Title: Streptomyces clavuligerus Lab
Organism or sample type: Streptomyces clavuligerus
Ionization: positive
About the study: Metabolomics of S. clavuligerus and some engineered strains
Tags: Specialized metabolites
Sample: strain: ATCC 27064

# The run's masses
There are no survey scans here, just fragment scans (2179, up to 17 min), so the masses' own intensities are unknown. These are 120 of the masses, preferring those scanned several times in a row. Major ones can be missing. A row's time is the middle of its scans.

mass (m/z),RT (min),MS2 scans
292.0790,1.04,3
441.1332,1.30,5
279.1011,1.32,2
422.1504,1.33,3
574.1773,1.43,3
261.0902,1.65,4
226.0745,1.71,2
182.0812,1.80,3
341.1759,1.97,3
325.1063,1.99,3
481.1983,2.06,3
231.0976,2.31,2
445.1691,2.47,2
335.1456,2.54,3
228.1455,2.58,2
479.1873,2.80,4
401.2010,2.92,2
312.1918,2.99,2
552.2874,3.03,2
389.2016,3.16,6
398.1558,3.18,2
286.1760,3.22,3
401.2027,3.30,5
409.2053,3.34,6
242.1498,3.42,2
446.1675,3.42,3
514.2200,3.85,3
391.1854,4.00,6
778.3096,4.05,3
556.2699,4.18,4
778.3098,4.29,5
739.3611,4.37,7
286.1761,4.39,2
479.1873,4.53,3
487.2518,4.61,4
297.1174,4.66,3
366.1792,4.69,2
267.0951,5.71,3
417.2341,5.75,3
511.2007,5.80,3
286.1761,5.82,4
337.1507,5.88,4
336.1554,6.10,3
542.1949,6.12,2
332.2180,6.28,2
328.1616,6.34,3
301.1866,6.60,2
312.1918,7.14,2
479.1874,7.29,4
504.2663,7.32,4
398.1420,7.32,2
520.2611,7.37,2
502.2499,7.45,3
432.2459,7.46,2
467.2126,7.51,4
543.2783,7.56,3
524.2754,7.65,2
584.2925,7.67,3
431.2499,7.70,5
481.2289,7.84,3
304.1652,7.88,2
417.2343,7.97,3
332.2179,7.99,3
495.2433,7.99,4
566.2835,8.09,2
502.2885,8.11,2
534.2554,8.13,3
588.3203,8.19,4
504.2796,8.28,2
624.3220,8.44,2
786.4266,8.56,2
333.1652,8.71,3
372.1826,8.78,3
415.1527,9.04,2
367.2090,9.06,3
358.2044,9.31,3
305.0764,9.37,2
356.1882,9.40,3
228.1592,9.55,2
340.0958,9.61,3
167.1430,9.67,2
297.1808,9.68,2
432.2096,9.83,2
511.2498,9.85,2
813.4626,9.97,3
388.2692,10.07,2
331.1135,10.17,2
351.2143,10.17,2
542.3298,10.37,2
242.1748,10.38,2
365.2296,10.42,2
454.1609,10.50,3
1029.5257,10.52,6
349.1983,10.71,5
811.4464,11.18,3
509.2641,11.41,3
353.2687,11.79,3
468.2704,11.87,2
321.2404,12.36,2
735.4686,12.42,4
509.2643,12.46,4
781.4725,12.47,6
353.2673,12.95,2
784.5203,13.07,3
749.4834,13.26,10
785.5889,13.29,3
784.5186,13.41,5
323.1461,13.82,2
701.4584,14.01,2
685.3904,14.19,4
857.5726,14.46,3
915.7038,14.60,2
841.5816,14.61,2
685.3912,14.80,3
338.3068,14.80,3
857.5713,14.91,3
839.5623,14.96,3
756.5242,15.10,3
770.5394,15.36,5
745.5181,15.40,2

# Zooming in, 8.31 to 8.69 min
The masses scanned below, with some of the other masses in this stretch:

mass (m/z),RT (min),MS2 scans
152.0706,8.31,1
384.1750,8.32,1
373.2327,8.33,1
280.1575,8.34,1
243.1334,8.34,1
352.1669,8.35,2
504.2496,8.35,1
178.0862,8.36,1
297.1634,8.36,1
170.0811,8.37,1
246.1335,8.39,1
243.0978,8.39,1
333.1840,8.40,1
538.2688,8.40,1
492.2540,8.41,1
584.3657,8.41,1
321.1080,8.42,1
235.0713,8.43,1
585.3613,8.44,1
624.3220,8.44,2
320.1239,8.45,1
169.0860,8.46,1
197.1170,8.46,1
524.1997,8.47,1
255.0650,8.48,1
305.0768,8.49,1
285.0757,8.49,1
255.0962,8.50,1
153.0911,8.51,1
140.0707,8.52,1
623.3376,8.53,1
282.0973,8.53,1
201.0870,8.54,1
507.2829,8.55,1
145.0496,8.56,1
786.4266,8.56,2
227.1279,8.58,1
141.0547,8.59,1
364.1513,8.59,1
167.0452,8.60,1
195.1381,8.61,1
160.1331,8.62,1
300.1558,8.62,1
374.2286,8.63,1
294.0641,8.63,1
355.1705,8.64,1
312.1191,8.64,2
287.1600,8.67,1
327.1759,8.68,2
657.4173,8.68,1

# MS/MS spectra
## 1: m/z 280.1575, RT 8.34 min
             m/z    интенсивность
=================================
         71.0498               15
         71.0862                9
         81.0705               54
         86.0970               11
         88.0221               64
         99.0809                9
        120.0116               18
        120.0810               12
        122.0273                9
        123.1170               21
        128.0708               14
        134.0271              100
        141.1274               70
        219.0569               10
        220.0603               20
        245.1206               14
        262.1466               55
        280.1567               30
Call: Assigned ions: 141.1274 C9H17O+, 134.0271 C4H8NO2S+. Tentative composition C12H26NO4S+. (p = 0.76)

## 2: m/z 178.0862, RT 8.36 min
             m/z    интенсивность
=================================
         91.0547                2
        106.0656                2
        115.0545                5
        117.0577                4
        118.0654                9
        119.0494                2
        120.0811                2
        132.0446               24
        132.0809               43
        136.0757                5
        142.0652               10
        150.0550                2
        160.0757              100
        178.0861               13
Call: Composition C10H12NO2+; not identified further. (p = 1.00)

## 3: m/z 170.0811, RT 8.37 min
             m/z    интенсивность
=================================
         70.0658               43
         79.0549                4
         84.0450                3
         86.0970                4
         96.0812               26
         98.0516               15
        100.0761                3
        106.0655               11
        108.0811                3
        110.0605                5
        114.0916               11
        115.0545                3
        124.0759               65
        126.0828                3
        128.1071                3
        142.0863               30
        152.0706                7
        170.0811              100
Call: Fragments: 142.0863 C7H12NO2+, 124.0759 C7H10NO+, 114.0916 C6H12NO+, 106.0655 C7H8N+, 96.0812 C6H10N+, 70.0658 C4H8N+. Composition C8H12NO3+; not identified further. (p = 1.00).
Chance of each structure for C8H11NO3 [M+H]+:
  CC1OC(=O)C2CCCN2C1=O (0.13)
  none of these (0.87)

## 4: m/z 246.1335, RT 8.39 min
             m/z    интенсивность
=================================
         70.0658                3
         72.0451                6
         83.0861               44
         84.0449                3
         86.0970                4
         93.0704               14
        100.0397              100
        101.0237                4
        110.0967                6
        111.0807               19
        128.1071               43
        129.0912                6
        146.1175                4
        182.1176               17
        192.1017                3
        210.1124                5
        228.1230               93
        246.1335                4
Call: Fragments: 228.1230 C11H18NO4+, 100.0397 C4H6NO2+, 83.0861 C6H11+. Ion C11H20NO5+, likely [M+H]+ of C11H19NO5; structure open. (p = 0.98).
Chance of each structure for C11H19NO5 [M+H]+:
  O=C(O)CCCCCCNC(=O)CCC(=O)O (in silico) (0.14)
  6-(3-carboxypropanoylamino)-2-methylhexanoic acid, CC(CCCCNC(=O)CCC(=O)O)C(=O)O (0.05)
  none of these (0.81)

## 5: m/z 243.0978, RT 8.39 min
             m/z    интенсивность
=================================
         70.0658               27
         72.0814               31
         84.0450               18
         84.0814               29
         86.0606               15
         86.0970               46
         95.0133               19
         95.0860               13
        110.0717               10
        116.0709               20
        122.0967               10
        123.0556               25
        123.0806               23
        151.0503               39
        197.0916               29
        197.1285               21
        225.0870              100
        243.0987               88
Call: Peaks explained: 225.0870 C10H13N2O4+, 151.0503 C7H7N2O2+, 86.0970 C5H12N+. Ion C10H15N2O5+, likely [M+H]+ of C10H14N2O5; structure open. (p = 0.84)

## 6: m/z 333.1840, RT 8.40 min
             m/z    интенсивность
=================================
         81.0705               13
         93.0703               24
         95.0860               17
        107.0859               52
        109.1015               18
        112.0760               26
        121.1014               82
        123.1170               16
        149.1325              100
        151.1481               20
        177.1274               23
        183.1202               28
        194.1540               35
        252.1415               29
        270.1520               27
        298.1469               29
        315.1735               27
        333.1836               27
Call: Assigned ions: 149.1325 C11H17+, 121.1014 C9H13+. Ion C15H29N2O4S+, likely [M+H]+ of C15H28N2O4S; structure open. (p = 0.96)

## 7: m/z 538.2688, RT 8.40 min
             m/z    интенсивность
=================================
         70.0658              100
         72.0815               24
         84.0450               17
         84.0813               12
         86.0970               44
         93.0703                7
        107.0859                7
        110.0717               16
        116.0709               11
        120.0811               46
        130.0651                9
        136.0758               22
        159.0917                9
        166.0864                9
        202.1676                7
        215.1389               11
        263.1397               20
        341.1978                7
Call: Fragments with one fitting formula: 136.0758 C8H10NO+, 120.0811 C8H10N+, 86.0970 C5H12N+, 84.0450 C4H6NO+, 72.0815 C4H10N+. Often a marker: 136.0758 (tyrosine immonium), 120.0811 (phenylalanine immonium), 86.0970 (leucine or isoleucine immonium); isomers are possible. No confident formula. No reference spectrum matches.

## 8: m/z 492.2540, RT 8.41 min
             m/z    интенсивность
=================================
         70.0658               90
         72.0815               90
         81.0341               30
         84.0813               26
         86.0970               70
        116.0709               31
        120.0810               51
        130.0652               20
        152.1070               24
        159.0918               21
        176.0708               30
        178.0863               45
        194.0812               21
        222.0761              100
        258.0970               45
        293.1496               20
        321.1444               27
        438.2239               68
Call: Mass differences fit 3 H2O to 438.2239. Fragments with one fitting formula: 120.0810 C8H10N+, 116.0709 C5H10NO2+, 86.0970 C5H12N+, 81.0341 C5H5O+, 72.0815 C4H10N+. Often a marker: 120.0810 (phenylalanine immonium), 86.0970 (leucine or isoleucine immonium); isomers are possible. No confident formula. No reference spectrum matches.

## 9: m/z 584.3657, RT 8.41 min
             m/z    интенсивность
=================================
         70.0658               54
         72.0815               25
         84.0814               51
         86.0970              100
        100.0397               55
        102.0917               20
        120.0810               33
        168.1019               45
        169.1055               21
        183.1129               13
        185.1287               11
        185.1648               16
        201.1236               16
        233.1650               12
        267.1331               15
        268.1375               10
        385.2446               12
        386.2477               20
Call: Fragments with one fitting formula: 120.0810 C8H10N+, 100.0397 C4H6NO2+, 86.0970 C5H12N+, 84.0814 C5H10N+, 72.0815 C4H10N+. Often a marker: 120.0810 (phenylalanine immonium), 86.0970 (leucine or isoleucine immonium), 84.0814 (lysine or pipecolate immonium); isomers are possible. No confident formula. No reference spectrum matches.

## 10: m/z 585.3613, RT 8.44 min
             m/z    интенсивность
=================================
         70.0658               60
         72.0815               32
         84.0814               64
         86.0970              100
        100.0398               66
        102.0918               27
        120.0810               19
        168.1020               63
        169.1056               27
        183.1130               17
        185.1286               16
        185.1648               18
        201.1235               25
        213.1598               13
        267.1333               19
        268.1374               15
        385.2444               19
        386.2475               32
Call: Level 3: C27H48N6O8 | [M+H]+ | dehydroxynocardamine or isomer | N1=C(O)CCC(O)=NCCCCCN(O)C(=O)CCC(O)=NCCCCCN(O)C(=O)CCC(O)=NCCCCC1

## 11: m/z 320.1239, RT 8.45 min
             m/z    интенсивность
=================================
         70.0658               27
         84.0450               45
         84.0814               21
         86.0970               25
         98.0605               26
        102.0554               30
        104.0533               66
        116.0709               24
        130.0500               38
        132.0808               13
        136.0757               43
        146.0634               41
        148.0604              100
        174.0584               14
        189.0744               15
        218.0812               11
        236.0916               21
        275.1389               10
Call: Fragments with one fitting formula: 136.0757 C8H10NO+, 130.0500 C5H8NO3+, 102.0554 C4H8NO2+, 98.0605 C5H8NO+, 84.0450 C4H6NO+. Often a marker: 136.0757 (tyrosine immonium), 84.0450 (glutamate or glutamine fragment); isomers are possible. No confident formula. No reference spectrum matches.

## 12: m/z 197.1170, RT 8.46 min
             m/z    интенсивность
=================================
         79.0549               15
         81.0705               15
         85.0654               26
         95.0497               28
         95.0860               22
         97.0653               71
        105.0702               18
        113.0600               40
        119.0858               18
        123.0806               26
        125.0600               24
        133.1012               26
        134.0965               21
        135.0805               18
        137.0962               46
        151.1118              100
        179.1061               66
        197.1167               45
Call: Mass differences fit H2O to 179.1061, CH2O2 to 151.1118, C2H4O2 to 137.0962, CH2O2 + H2O to 133.1012. Fragments with one fitting formula: 151.1118 C10H15O+, 137.0962 C9H13O+, 113.0600 C6H9O2+, 97.0653 C6H9O+, 95.0497 C6H7O+. No confident formula. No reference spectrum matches.

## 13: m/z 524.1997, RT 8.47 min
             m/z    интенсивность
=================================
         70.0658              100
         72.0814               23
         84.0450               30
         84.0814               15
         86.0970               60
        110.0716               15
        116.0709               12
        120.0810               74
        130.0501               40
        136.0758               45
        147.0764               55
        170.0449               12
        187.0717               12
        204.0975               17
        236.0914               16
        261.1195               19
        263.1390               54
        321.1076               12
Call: Fragments with one fitting formula: 147.0764 C5H11N2O3+, 136.0758 C8H10NO+, 130.0501 C5H8NO3+, 120.0810 C8H10N+, 86.0970 C5H12N+. Often a marker: 136.0758 (tyrosine immonium), 120.0810 (phenylalanine immonium), 86.0970 (leucine or isoleucine immonium); isomers are possible. No confident formula. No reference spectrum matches.

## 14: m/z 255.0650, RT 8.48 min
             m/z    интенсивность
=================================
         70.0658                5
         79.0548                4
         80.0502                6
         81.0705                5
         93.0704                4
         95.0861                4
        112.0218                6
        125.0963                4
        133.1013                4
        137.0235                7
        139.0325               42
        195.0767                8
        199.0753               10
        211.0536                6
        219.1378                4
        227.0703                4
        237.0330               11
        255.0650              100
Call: Fragments with one fitting formula: 95.0861 C7H11+, 93.0704 C7H9+, 81.0705 C6H9+, 80.0502 C5H6N+, 79.0548 C6H7+. No confident formula. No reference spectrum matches.

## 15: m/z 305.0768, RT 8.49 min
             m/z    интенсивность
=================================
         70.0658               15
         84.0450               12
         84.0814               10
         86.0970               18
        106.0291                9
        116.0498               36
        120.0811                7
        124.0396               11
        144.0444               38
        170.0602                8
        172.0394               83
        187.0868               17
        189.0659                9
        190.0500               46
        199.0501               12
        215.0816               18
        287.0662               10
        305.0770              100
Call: Assigned ions: 190.0500 C10H8NO3+, 172.0394 C10H6NO2+. Ion C14H13N2O6+, likely [M+H]+ of C14H12N2O6; structure open. (p = 0.96). Likely class: Carboxylic acids and derivatives.
Chance of each structure for C14H12N2O6 [M+H]+:
  2-(2-oxo-1,2-dihydroquinoline-4-carboxamido)succinic acid, O=C(O)CC(NC(=O)c1cc(O)nc2ccccc12)C(=O)O (0.17)
  none of these (0.83)

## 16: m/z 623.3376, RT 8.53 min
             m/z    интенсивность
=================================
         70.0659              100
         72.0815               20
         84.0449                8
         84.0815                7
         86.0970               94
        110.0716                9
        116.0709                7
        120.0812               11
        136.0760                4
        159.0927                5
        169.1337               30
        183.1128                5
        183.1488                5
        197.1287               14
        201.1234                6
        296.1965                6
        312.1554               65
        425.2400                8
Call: Likely deferrioxamine E, O=C1CCC(O)=NCCCCCN(O)C(=O)CCC(O)=NCCCCCN(O)C(=O)CCC(O)=NCCCCCN1O (C27H48N6O9, [M+Na]+). Another ion of the same compound would help confirm this. (p = 0.78)

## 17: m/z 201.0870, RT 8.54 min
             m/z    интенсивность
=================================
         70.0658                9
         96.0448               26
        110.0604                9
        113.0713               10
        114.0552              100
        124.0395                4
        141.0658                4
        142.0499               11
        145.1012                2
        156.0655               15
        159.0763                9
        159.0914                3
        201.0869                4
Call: Composition C8H13N2O4+; not identified further. (p = 0.99) Likely class: Carboxylic acids and derivatives.

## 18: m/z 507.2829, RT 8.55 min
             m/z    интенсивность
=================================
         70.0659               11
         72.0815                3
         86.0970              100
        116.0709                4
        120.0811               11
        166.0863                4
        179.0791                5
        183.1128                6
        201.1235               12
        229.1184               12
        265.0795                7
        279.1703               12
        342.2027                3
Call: Assigned product ions: 229.1184 C10H17N2O4+, 86.0970 C5H12N+. Ion C25H39N4O7+, likely [M+H]+ of C25H38N4O7; structure open. (p = 0.96)

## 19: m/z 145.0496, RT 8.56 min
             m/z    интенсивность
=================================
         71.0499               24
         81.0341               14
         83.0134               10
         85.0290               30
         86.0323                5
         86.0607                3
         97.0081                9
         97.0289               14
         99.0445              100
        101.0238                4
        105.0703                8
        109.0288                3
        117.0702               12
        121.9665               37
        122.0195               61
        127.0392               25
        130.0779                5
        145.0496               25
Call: Composition C6H9O4+; not identified further. (p = 1.00)

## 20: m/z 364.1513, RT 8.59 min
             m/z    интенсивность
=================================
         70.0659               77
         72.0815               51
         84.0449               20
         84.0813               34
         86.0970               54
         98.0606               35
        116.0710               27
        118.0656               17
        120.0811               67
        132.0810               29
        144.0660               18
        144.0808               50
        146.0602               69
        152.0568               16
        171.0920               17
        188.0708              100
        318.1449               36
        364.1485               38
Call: Fragments with one fitting formula: 144.0808 C10H10N+, 120.0811 C8H10N+, 98.0606 C5H8NO+, 86.0970 C5H12N+, 84.0813 C5H10N+. Often a marker: 120.0811 (phenylalanine immonium), 86.0970 (leucine or isoleucine immonium), 84.0813 (lysine or pipecolate immonium); isomers are possible. No confident formula. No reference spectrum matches.

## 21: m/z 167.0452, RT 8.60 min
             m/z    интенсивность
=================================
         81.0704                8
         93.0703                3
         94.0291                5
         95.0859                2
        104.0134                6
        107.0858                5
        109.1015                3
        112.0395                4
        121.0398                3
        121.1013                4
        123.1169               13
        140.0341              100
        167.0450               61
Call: Fragments: 140.0341 C6H6NO3+, 112.0395 C5H6NO2+, 94.0291 C5H4NO+. Ion C7H7N2O3+, likely [M+H]+ of C7H6N2O3; structure open. (p = 0.95). Likely class: Pyridines and derivatives.
Chance of each structure for C7H6N2O3 [M+H]+:
  2-carbamoylpyridine-4-carboxylic acid, NC(=O)c1cc(C(=O)O)ccn1 (0.08)
  6-carbamoylpyridine-2-carboxylic acid, NC(=O)c1cccc(C(=O)O)n1 (0.06)
  none of these (0.86)

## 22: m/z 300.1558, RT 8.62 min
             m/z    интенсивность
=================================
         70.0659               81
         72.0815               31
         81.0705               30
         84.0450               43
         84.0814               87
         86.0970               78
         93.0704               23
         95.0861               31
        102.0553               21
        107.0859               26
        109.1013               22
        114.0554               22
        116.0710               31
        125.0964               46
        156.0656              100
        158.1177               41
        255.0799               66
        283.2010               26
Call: Tentative composition C13H22N3O5+. The call may need more than this one scan. (p = 0.66)

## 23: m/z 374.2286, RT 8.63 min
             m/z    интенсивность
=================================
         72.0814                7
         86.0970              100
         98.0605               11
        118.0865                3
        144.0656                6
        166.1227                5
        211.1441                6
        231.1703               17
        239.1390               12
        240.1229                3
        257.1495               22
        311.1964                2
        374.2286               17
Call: Ion C17H32N3O6+, likely [M+H]+ of C17H31N3O6; structure open. (p = 1.00). Likely class: Carboxylic acids and derivatives.
Chance of each structure for C17H31N3O6 [M+H]+:
  CC(C)CC(NC(=O)CCCC(N)C(=O)O)C(=O)NC(C(=O)O)C(C)C (in silico) (0.16)
  none of these (0.84)

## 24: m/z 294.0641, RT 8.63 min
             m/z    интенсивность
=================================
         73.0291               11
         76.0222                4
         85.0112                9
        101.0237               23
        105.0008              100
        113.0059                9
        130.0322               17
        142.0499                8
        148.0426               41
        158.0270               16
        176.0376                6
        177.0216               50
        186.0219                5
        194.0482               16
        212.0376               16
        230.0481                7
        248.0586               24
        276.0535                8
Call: Fragment formulas: 248.0586 C9H14NO5S+, 177.0216 C6H9O4S+, 148.0426 C5H10NO2S+, 130.0322 C5H8NOS+, 105.0008 C3H5O2S+, 101.0237 C4H5O3+. Ion C10H16NO7S+, likely [M+H]+ of C10H15NO7S; structure open. (p = 1.00).
Chance of each structure for C10H15NO7S [M+H]+:
  O=C(O)CCSCC(NC(=O)CCC(=O)O)C(=O)O (in silico) (0.11)
  NC(CSCCC(=O)OC(=O)CCC(=O)O)C(=O)O (in silico) (0.03)
  none of these (0.86)

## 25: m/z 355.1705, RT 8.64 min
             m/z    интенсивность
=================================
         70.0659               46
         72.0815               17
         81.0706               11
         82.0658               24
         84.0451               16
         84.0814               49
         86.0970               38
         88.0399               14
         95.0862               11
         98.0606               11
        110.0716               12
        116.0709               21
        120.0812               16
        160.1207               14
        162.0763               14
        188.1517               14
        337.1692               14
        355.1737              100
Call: Fragments with one fitting formula: 120.0812 C8H10N+, 116.0709 C5H10NO2+, 86.0970 C5H12N+, 84.0814 C5H10N+, 84.0451 C4H6NO+. Often a marker: 120.0812 (phenylalanine immonium), 86.0970 (leucine or isoleucine immonium), 84.0814 (lysine or pipecolate immonium); isomers are possible. No confident formula. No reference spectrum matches.

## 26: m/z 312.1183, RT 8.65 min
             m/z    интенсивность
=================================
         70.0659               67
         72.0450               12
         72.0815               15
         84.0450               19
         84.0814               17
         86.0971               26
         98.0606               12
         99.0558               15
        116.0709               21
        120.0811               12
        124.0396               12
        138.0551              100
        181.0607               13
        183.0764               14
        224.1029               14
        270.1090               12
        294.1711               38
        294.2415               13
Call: Mass differences fit C2H2O to 270.1090, C5H7NO3 to 183.0764. Fragments: 138.0551 C7H8NO2+, 116.0709 C5H10NO2+, 86.0971 C5H12N+, 70.0659 C4H8N+. Ion C13H18N3O6+, likely [M+H]+ of C13H17N3O6; structure open. (p = 0.77) Likely class: Carboxylic acids and derivatives.

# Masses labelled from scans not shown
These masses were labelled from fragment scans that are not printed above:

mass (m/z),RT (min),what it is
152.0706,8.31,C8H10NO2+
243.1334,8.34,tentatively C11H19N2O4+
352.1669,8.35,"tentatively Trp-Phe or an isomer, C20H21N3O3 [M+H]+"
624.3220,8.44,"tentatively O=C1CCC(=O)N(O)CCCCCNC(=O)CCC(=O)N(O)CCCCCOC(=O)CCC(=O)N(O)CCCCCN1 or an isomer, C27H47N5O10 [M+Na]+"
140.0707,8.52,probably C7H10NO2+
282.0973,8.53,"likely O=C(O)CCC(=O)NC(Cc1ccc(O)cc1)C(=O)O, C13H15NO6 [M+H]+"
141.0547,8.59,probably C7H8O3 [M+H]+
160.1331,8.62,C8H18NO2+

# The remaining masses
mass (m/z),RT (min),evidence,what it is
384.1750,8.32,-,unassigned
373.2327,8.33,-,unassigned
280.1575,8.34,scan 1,tentatively C12H26NO4S+
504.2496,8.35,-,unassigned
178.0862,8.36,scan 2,C10H12NO2+
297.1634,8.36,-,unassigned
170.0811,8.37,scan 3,C8H12NO3+
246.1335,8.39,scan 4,probably C11H19NO5 [M+H]+
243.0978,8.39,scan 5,probably C10H14N2O5 [M+H]+
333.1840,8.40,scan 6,probably C15H28N2O4S [M+H]+
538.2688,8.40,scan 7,unassigned
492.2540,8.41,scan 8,unassigned
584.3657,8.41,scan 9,unassigned
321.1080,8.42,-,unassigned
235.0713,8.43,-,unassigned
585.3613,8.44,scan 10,"tentatively dehydroxynocardamine or an isomer, C27H48N6O8 [M+H]+"
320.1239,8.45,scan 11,unassigned
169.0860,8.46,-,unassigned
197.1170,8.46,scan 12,unassigned
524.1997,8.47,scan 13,unassigned
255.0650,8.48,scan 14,unassigned
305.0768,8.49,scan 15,probably C14H12N2O6 [M+H]+
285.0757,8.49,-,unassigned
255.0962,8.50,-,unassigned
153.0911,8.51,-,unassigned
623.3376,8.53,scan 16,"likely deferrioxamine E, C27H48N6O9 [M+Na]+"
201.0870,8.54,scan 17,C8H13N2O4+
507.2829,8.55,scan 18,probably C25H38N4O7 [M+H]+
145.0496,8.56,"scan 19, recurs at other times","C6H9O4+ (perhaps background, or a peak's tail)"
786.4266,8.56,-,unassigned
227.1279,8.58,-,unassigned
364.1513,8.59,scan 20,unassigned
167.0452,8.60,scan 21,probably C7H6N2O3 [M+H]+
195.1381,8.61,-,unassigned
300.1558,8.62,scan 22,tentatively C13H22N3O5+
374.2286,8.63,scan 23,probably C17H31N3O6 [M+H]+
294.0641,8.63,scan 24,probably C10H15NO7S [M+H]+
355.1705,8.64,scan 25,unassigned
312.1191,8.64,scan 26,probably C13H17N3O6 [M+H]+
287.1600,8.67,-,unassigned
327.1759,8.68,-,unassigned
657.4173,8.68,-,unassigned